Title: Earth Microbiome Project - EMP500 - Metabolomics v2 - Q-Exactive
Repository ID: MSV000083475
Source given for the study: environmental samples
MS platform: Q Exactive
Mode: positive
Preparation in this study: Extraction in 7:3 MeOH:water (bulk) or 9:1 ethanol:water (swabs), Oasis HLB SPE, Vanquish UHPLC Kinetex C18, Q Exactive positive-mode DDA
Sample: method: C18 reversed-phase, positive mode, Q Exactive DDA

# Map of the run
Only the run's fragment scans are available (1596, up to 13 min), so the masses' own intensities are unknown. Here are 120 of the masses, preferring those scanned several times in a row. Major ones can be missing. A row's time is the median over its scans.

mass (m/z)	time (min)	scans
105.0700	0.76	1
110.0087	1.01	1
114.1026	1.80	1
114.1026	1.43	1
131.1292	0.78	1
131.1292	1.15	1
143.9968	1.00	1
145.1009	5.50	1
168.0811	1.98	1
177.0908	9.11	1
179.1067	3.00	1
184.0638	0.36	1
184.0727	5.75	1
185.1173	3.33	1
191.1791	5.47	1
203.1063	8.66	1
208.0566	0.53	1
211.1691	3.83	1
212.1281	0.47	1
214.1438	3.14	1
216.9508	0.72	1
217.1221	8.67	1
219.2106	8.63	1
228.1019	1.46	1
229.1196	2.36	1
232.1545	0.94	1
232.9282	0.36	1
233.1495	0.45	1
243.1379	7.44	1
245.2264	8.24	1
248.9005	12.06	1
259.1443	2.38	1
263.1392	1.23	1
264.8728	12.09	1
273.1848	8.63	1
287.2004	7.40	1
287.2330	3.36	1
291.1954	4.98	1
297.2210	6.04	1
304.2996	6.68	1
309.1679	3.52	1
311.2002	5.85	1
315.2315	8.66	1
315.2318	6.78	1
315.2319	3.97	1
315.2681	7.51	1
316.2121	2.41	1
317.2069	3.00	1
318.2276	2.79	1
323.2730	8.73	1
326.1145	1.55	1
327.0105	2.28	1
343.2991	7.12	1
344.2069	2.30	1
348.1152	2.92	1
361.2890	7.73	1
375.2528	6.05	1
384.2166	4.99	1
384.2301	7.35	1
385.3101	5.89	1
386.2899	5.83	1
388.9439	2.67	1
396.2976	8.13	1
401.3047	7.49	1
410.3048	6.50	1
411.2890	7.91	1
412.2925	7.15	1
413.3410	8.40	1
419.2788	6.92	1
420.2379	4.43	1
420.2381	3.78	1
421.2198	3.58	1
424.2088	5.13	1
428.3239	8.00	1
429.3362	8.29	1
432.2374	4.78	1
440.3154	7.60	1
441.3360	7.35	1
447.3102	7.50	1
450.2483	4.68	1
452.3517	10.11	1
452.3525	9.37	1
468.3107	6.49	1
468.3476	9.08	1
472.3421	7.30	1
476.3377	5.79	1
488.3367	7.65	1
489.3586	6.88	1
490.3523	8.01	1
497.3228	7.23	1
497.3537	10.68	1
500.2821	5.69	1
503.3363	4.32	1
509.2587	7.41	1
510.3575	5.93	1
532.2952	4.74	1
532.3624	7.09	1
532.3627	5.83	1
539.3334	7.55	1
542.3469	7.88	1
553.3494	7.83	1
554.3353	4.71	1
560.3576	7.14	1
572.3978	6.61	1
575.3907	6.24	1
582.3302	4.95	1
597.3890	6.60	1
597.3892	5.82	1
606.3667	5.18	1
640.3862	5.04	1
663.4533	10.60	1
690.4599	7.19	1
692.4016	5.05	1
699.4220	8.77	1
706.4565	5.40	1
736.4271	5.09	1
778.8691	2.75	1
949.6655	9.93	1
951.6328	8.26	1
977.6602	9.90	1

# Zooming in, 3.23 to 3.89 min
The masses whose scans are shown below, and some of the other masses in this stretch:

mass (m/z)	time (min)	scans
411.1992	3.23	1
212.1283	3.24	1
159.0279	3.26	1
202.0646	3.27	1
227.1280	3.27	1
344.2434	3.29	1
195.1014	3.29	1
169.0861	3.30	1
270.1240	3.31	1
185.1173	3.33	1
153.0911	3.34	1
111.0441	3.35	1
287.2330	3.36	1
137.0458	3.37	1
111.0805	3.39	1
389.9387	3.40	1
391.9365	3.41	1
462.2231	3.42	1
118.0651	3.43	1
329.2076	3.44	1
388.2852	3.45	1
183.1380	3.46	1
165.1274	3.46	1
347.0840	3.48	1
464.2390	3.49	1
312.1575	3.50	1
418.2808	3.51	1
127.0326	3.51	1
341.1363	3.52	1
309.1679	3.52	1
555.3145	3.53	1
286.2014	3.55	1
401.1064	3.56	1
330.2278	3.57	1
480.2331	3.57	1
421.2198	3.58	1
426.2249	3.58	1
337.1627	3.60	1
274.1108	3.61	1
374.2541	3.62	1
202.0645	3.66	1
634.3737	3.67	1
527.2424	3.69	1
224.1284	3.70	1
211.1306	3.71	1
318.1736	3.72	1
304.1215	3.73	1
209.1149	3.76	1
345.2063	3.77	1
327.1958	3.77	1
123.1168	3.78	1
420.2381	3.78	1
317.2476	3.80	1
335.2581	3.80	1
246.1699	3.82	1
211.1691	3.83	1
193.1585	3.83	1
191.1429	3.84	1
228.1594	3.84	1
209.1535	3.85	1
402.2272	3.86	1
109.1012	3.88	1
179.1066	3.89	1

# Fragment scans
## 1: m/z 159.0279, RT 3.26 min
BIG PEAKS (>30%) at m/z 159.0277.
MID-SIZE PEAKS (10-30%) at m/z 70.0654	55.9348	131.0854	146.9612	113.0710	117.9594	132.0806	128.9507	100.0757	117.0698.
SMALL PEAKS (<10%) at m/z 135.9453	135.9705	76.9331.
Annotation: Tentative composition C5H4N4NaO+. This ion alone may not settle the call.

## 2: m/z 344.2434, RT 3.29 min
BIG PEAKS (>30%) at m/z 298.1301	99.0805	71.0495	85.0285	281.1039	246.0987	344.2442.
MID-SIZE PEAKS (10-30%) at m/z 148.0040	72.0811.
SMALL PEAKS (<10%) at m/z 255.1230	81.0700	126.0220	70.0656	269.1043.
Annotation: [M+H]+ of CAR 11:1;O, C18H33NO5 (rule-based lipid annotation).
Fragment ions: 70.0656 C4H8N+; 71.0495 C4H7O+; 72.0811 C4H10N+; 81.0700 C6H9+; 85.0285 C4H5O2+; 99.0805 C6H11O+; 344.2442 precursor

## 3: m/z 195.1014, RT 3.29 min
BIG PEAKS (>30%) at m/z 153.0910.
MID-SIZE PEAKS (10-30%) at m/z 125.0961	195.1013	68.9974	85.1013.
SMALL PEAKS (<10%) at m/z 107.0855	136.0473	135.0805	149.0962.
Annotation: Ion formula C11H15O3+; adduct and structure open.
Fragment ions: 68.9974 C3HO2+; 107.0855 C8H11+ (loss of C3H4O3); 125.0961 C8H13O+ (loss of C3H2O2); 153.0910 C9H13O2+ (loss of C2H2O); 195.1013 precursor

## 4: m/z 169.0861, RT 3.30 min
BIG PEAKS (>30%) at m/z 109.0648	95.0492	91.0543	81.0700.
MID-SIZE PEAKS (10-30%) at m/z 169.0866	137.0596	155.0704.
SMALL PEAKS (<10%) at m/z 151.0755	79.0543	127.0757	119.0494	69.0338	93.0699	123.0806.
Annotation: Ion formula C9H13O3+; adduct and structure open.
Fragment ions: 79.0543 C6H7+ (loss of C3H6O3); 81.0700 C6H9+ (loss of C3H4O3); 91.0543 C7H7+ (loss of C2H6O3); 95.0492 C6H7O+ (loss of C3H6O2); 109.0648 C7H9O+ (loss of C2H4O2); 127.0757 C7H11O2+ (loss of C2H2O); 137.0596 C8H9O2+ (loss of CH4O); 151.0755 C9H11O2+ (loss of H2O); 155.0704 C8H11O3+ (loss of CH2); 169.0866 precursor

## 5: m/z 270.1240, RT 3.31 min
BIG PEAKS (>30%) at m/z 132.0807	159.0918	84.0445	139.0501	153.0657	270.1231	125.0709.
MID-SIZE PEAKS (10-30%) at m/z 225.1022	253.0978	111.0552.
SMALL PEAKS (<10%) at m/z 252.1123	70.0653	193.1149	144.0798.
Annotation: Ion formula C15H16N3O2+; adduct and structure open.
Fragment ions: 70.0653 C4H8N+; 84.0445 C4H6NO+; 111.0552 C5H7N2O+; 125.0709 C6H9N2O+; 132.0807 C9H10N+; 139.0501 C6H7N2O2+; 144.0798 C10H10N+; 153.0657 C7H9N2O2+; 159.0918 C10H11N2+; 225.1022 C14H13N2O+ (loss of CH3NO); 252.1123 C15H14N3O+ (loss of H2O); 253.0978 C15H13N2O2+ (loss of NH3); 270.1231 precursor

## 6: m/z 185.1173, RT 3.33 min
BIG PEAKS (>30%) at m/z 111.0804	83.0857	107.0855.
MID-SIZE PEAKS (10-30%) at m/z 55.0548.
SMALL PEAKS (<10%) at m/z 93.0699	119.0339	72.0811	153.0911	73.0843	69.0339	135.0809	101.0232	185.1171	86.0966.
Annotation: Ion formula C10H17O3+; adduct and structure open.
Fragment ions: 55.0548 C4H7+; 83.0857 C6H11+; 93.0699 C7H9+ (loss of C3H8O3); 107.0855 C8H11+ (loss of C2H6O3); 111.0804 C7H11O+ (loss of C3H6O2); 153.0911 C9H13O2+ (loss of CH4O); 185.1171 precursor

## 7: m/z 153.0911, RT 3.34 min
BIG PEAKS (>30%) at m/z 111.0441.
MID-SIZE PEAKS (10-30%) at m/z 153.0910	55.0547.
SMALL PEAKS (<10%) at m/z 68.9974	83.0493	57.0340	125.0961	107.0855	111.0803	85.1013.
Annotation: Ion formula C9H13O2+; adduct and structure open.
Fragment ions: 55.0547 C4H7+ (loss of C5H6O2); 57.0340 C3H5O+ (loss of C6H8O); 68.9974 C3HO2+ (loss of C6H12); 83.0493 C5H7O+ (loss of C4H6O); 107.0855 C8H11+ (loss of CH2O2); 111.0441 C6H7O2+ (loss of C3H6); 125.0961 C8H13O+ (loss of CO); 153.0910 precursor

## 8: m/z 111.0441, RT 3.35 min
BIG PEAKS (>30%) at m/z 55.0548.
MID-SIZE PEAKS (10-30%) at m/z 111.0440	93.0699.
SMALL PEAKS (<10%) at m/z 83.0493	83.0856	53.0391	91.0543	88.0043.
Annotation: Ion formula C6H7O2+; adduct and structure open.
Fragment ions: 55.0548 C4H7+ (loss of C2O2); 83.0493 C5H7O+ (loss of CO); 111.0440 precursor

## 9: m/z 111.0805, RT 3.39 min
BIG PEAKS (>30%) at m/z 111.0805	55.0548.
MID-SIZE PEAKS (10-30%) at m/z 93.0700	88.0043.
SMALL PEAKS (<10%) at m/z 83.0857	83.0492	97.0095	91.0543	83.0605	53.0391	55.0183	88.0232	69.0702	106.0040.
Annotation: Ion formula C7H11O+; adduct and structure open.
Fragment ions: 53.0391 C4H5+ (loss of C3H6O); 55.0183 C3H3O+ (loss of C4H8); 55.0548 C4H7+ (loss of C3H4O); 69.0702 C5H9+ (loss of C2H2O); 83.0492 C5H7O+ (loss of C2H4); 83.0857 C6H11+ (loss of CO); 93.0700 C7H9+ (loss of H2O); 111.0805 precursor

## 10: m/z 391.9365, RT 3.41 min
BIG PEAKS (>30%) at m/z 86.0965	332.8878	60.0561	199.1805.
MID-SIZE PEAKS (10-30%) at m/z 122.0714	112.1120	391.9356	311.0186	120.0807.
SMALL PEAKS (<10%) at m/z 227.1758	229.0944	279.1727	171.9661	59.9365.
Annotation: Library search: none. No formula scored well. Low-mass fragments fit 122.0714 C6H8N3+, 120.0807 C8H10N+, 112.1120 C7H14N+, 86.0965 C5H12N+.

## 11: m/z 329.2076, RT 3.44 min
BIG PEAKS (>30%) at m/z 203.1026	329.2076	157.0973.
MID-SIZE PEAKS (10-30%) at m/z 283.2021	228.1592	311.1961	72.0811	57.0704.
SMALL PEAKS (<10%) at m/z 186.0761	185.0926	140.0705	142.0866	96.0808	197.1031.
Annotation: Tentative composition C16H29N2O5+. This ion alone may not settle the call.
Fragment ions: 57.0704 C4H9+; 72.0811 C4H10N+; 96.0808 C6H10N+; 140.0705 C7H10NO2+; 142.0866 C7H12NO2+; 157.0973 C7H13N2O2+; 185.0926 C8H13N2O3+; 186.0761 C8H12NO4+; 203.1026 C8H15N2O4+; 228.1592 C12H22NO3+; 283.2021 C15H27N2O3+ (loss of CH2O2); 311.1961 C16H27N2O4+ (loss of H2O); 329.2076 precursor

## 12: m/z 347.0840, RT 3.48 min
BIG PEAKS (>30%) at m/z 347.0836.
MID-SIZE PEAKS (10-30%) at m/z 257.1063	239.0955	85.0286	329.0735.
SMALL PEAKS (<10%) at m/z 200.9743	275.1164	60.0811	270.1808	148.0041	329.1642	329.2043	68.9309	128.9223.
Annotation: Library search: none. Candidate ion formulas, none certain: C12H19N4O4S2+ 0.12. Neutral losses: H2O to 329.0735. Low-mass fragments fit 85.0286 C4H5O2+, 60.0811 C3H10N+.

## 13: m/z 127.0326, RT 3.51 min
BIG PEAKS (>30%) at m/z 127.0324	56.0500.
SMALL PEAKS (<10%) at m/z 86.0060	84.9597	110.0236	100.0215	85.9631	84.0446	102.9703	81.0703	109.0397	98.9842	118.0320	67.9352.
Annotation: Tentative composition C5H7N2S+. May be an in-source fragment.
Fragment ions: 56.0500 C3H6N+ (loss of C2HNS); 86.0060 C3H4NS+ (loss of C2H3N); 100.0215 C4H6NS+ (loss of HCN); 127.0324 precursor

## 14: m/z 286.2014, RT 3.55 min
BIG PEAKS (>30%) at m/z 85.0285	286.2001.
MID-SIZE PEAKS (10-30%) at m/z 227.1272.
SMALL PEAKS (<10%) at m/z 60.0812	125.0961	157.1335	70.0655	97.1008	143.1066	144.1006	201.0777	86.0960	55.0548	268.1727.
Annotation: Ion formula C15H28NO4+; adduct and structure open.
Fragment ions: 60.0812 C3H10N+; 85.0285 C4H5O2+; 125.0961 C8H13O+; 227.1272 C12H19O4+ (loss of C3H9N); 286.2001 precursor

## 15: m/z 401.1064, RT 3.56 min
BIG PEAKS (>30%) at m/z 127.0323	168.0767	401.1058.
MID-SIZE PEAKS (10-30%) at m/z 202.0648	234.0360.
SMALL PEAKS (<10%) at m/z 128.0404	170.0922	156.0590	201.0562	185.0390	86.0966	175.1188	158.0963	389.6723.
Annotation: Ion C14H21N6O4S2+, likely [M+H]+ of C14H20N6O4S2; structure open.
Fragment ions: 86.0966 C5H12N+; 127.0323 C5H7N2S+; 156.0590 C6H10N3S+; 168.0767 C7H10N3O2+; 170.0922 C7H12N3O2+; 175.1188 C6H15N4O2+; 202.0648 C7H12N3O2S+; 234.0360 C7H12N3O2S2+; 401.1058 precursor
Ranked candidates for C14H20N6O4S2 [M+H]+: ovothiol A disulfide, Cn1cnc(SSc2ncn(C)c2CC(N)C(=O)O)c1CC(N)C(=O)O: 0.44; Cn1cnc(CC(N)C(=O)O)c1SSc1c(CC(N)C(=O)O)ncn1C: 0.14; not listed: 0.42

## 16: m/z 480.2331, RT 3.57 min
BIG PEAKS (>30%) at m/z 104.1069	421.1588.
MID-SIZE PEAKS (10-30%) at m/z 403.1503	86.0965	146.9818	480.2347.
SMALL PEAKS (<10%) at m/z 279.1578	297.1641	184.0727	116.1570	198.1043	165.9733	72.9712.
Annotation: Tentative composition C19H40NNaO9P+. This ion alone may not settle the call.
Fragment ions: 86.0965 C5H12N+; 104.1069 C5H14NO+; 146.9818 C2H5NaO4P+; 421.1588 C16H31NaO9P+ (loss of C3H9N); 480.2347 precursor

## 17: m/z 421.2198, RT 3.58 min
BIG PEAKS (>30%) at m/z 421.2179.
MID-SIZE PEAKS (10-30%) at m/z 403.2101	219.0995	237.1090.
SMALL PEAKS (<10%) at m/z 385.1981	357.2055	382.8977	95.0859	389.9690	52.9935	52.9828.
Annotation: Ion formula C21H34NaO7+; adduct and structure open.
Fragment ions: 95.0859 C7H11+; 219.0995 C11H16NaO3+; 237.1090 C11H18NaO4+; 403.2101 C21H32NaO6+ (loss of H2O); 421.2179 precursor

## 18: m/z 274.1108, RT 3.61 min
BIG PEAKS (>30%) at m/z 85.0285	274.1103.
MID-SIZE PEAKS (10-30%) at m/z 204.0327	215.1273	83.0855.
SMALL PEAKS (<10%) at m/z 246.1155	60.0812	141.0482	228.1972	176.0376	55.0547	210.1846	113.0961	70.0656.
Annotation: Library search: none. Candidate ion formulas, none certain: C12H20NO4S+ 0.79. Top candidate: [M+H]+ of C12H19NO4S. Under C12H20NO4S+: assigned ions: 246.1155 C11H20NO3S+, 215.1273 C11H19O4+, 204.0327 C7H10NO4S+, 176.0376 C6H10NO3S+, 113.0961 C7H13O+, 85.0285 C4H5O2+, 83.0855 C6H11+, 70.0656 C4H8N+, 60.0812 C3H10N+, 55.0547 C4H7+.

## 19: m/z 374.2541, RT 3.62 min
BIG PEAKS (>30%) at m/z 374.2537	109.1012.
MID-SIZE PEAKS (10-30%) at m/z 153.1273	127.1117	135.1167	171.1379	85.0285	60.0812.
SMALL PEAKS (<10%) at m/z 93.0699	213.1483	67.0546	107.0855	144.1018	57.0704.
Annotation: Fragments are those of a acylcarnitine. Mass fits CAR 12:1;O2, C19H35NO6, as [M+H]+.
Fragment ions: 57.0704 C4H9+; 60.0812 C3H10N+; 67.0546 C5H7+; 85.0285 C4H5O2+; 93.0699 C7H9+; 107.0855 C8H11+; 109.1012 C8H13+; 127.1117 C8H15O+; 144.1018 C7H14NO2+; 153.1273 C10H17O+; 171.1379 C10H19O2+; 213.1483 C12H21O3+; 374.2537 precursor

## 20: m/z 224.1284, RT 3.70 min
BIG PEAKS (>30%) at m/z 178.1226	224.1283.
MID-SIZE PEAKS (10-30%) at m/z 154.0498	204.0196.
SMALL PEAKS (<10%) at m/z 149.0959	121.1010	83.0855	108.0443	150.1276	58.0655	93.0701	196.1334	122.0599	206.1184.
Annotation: Ion formula C12H18NO3+; adduct and structure open.
Fragment ions: 58.0655 C3H8N+; 83.0855 C6H11+; 108.0443 C6H6NO+; 149.0959 C10H13O+ (loss of C2H5NO2); 150.1276 C10H16N+ (loss of C2H2O3); 154.0498 C7H8NO3+ (loss of C5H10); 178.1226 C11H16NO+ (loss of CH2O2); 224.1283 precursor

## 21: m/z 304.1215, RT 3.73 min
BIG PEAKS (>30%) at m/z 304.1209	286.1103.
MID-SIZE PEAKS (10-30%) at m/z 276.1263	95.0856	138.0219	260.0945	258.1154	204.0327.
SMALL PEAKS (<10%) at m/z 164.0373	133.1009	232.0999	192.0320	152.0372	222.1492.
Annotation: Ion formula C13H22NO5S+; adduct and structure open.
Fragment ions: 95.0856 C7H11+; 138.0219 C3H8NO3S+; 152.0372 C4H10NO3S+; 164.0373 C5H10NO3S+; 192.0320 C6H10NO4S+; 204.0327 C7H10NO4S+; 222.1492 C13H20NO2+ (loss of H2O3S); 232.0999 C10H18NO3S+ (loss of C3H4O2); 258.1154 C12H20NO3S+ (loss of CH2O2); 260.0945 C11H18NO4S+ (loss of C2H4O); 276.1263 C12H22NO4S+ (loss of CO); 286.1103 C13H20NO4S+ (loss of H2O); 304.1209 precursor

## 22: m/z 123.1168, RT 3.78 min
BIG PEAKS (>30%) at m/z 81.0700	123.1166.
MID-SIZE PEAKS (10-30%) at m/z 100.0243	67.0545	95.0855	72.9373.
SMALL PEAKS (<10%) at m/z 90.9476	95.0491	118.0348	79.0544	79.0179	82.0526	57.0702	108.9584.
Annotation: Ion formula C9H15+; adduct and structure open.
Fragment ions: 57.0702 C4H9+ (loss of C5H6); 67.0545 C5H7+ (loss of C4H8); 79.0544 C6H7+ (loss of C3H8); 81.0700 C6H9+ (loss of C3H6); 95.0855 C7H11+ (loss of C2H4)

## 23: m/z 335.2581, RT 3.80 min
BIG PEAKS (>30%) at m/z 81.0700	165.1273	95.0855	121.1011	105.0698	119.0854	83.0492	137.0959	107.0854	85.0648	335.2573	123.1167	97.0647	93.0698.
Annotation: Ion formula C21H35O3+; adduct and structure open.
Fragment ions: 81.0700 C6H9+; 83.0492 C5H7O+; 85.0648 C5H9O+; 93.0698 C7H9+; 95.0855 C7H11+; 97.0647 C6H9O+; 105.0698 C8H9+; 107.0854 C8H11+; 119.0854 C9H11+; 137.0959 C9H13O+; 165.1273 C11H17O+; 335.2573 precursor

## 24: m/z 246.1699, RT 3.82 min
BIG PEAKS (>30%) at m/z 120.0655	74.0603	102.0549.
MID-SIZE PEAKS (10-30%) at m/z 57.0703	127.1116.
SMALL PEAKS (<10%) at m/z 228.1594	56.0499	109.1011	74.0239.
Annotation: Ion formula C12H24NO4+; adduct and structure open.
Fragment ions: 56.0499 C3H6N+; 57.0703 C4H9+; 74.0603 C3H8NO+; 102.0549 C4H8NO2+; 109.1011 C8H13+; 120.0655 C4H10NO3+; 127.1116 C8H15O+; 228.1594 C12H22NO3+ (loss of H2O)

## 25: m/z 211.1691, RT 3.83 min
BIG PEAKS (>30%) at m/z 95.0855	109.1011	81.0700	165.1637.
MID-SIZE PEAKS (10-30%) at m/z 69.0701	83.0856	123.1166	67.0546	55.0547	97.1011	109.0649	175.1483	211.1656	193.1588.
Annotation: Ion formula C13H23O2+; adduct and structure open.
Fragment ions: 55.0547 C4H7+; 67.0546 C5H7+; 69.0701 C5H9+; 81.0700 C6H9+; 83.0856 C6H11+; 95.0855 C7H11+; 97.1011 C7H13+; 109.0649 C7H9O+; 109.1011 C8H13+; 165.1637 C12H21+ (loss of CH2O2); 175.1483 C13H19+ (loss of 2 H2O); 193.1588 C13H21O+ (loss of H2O)

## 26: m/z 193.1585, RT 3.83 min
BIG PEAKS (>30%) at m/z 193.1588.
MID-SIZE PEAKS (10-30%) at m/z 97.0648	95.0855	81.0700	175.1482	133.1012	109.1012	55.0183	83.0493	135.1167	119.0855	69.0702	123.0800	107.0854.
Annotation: Level 3: related to the [M+H-2H2O]+ ion of 12-Hydroxy lauric acid, O=C(O)CCCCCCCCCCCO, with +C (+12.0000 Da). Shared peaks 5, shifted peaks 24. That gives C13H21O+. The formula is firmer than the structure.
Fragment ions: 55.0183 C3H3O+; 69.0702 C5H9+; 81.0700 C6H9+; 83.0493 C5H7O+; 95.0855 C7H11+ (loss of C6H10O); 97.0648 C6H9O+ (loss of C7H12); 107.0854 C8H11+ (loss of C5H10O); 109.1012 C8H13+ (loss of C5H8O); 119.0855 C9H11+ (loss of C4H10O); 123.0800 C8H11O+ (loss of C5H10); 175.1482 C13H19+ (loss of H2O); 193.1588 precursor

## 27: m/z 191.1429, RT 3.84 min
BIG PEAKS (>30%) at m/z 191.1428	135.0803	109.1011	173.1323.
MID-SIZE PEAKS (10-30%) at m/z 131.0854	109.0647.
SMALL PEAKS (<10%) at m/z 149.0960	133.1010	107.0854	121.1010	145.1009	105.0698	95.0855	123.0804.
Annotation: Ion formula C13H19O+; adduct and structure open.
Fragment ions: 95.0855 C7H11+ (loss of C6H8O); 105.0698 C8H9+ (loss of C5H10O); 107.0854 C8H11+ (loss of C5H8O); 109.0647 C7H9O+ (loss of C6H10); 109.1011 C8H13+ (loss of C5H6O); 123.0804 C8H11O+ (loss of C5H8); 131.0854 C10H11+ (loss of C3H8O); 135.0803 C9H11O+ (loss of C4H8); 145.1009 C11H13+ (loss of C2H6O); 149.0960 C10H13O+ (loss of C3H6); 173.1323 C13H17+ (loss of H2O); 191.1428 precursor

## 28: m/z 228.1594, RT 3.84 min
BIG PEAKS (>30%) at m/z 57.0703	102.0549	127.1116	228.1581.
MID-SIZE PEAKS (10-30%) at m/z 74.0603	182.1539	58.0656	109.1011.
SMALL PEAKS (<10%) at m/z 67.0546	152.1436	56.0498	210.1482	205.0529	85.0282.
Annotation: Ion C12H22NO3+, likely [M+H]+ of C12H21NO3; structure open. Likely class: Carboxylic acids and derivatives.
Fragment ions: 56.0498 C3H6N+; 57.0703 C4H9+; 58.0656 C3H8N+; 67.0546 C5H7+; 74.0603 C3H8NO+; 102.0549 C4H8NO2+; 109.1011 C8H13+; 127.1116 C8H15O+; 152.1436 C10H18N+ (loss of C2H4O3); 182.1539 C11H20NO+ (loss of CH2O2); 210.1482 C12H20NO2+ (loss of H2O); 228.1581 precursor

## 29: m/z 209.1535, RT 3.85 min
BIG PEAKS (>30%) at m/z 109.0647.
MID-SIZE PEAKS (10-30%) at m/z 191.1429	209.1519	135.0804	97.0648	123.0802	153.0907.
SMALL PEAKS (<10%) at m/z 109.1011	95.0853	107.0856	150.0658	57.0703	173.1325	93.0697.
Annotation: Ion formula C13H21O2+; adduct and structure open.
Fragment ions: 57.0703 C4H9+; 93.0697 C7H9+; 95.0853 C7H11+; 97.0648 C6H9O+; 107.0856 C8H11+; 109.0647 C7H9O+; 109.1011 C8H13+; 123.0802 C8H11O+ (loss of C5H10O); 135.0804 C9H11O+ (loss of C4H10O); 153.0907 C9H13O2+ (loss of C4H8); 173.1325 C13H17+ (loss of 2 H2O); 191.1429 C13H19O+ (loss of H2O); 209.1519 precursor

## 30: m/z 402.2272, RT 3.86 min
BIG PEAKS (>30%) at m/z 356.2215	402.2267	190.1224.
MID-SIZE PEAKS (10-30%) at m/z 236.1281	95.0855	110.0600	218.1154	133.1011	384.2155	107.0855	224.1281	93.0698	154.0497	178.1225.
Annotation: Ion C23H32NO5+, likely [M+H]+ of C23H31NO5; structure open.
Fragment ions: 93.0698 C7H9+; 95.0855 C7H11+; 107.0855 C8H11+; 110.0600 C6H8NO+; 154.0497 C7H8NO3+; 178.1225 C11H16NO+; 190.1224 C12H16NO+; 224.1281 C12H18NO3+; 236.1281 C13H18NO3+; 356.2215 C22H30NO3+ (loss of CH2O2); 384.2155 C23H30NO4+ (loss of H2O); 402.2267 precursor

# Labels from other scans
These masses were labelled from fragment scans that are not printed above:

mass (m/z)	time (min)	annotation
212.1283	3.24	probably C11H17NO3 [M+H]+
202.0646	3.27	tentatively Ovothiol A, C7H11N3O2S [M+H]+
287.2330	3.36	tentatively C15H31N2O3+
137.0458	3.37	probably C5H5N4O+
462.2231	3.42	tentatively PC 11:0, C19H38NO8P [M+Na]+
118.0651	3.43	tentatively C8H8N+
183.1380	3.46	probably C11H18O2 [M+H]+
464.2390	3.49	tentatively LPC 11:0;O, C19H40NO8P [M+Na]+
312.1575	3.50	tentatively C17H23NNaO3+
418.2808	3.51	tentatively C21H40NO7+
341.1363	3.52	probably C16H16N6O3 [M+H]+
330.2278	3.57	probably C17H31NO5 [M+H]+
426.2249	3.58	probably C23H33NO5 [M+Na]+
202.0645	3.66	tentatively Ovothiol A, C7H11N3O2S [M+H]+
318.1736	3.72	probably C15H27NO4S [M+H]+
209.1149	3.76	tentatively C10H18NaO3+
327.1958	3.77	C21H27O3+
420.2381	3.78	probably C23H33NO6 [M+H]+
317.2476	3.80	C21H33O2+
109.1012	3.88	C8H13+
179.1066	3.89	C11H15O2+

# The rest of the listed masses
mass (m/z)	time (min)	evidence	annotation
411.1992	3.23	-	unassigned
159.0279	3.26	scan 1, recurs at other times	tentatively C5H4N4NaO+ (perhaps background, or a peak's tail)
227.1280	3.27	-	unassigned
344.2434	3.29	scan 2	CAR 11:1;O, C18H33NO5 [M+H]+
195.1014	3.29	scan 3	C11H15O3+
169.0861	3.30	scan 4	C9H13O3+
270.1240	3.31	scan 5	C15H16N3O2+
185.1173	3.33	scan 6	C10H17O3+
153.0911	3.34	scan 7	C9H13O2+
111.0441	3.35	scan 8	C6H7O2+
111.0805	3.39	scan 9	C7H11O+
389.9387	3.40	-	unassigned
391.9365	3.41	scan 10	unassigned
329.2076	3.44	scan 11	tentatively C16H29N2O5+
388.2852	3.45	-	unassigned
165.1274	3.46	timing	probably [M+H-H2O]+ of the molecule that gives 183.1380 (C11H18O2)
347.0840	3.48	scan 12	unassigned
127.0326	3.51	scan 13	tentatively C5H7N2S+
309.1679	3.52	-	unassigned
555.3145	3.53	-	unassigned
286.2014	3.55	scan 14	C15H28NO4+
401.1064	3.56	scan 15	probably C14H20N6O4S2 [M+H]+
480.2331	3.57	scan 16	tentatively C19H40NNaO9P+
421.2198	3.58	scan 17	C21H34NaO7+
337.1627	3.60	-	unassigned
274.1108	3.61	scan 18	unassigned
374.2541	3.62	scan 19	CAR 12:1;O2, C19H35NO6 [M+H]+
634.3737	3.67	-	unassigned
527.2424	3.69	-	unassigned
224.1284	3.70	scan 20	C12H18NO3+
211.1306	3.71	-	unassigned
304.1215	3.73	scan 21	C13H22NO5S+
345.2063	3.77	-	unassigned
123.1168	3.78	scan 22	C9H15+
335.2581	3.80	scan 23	C21H35O3+
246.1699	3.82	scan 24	C12H24NO4+
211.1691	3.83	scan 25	C13H23O2+
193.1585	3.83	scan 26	C13H21O+
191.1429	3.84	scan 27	C13H19O+
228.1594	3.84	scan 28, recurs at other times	probably C12H21NO3 [M+H]+ (perhaps background, or a peak's tail)
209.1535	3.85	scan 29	C13H21O2+
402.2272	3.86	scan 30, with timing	probably [M+H-H2O]+ of the molecule that gives 420.2381 (C23H33NO6)

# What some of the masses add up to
- At 3.46 min, 2 masses probably come from one molecule, C11H18O2: 183.1380 [M+H]+ and 165.1274 [M+H-H2O]+.
- At 3.78 min, 2 masses probably come from one molecule, C23H33NO6: 420.2381 [M+H]+ and 402.2272 [M+H-H2O]+.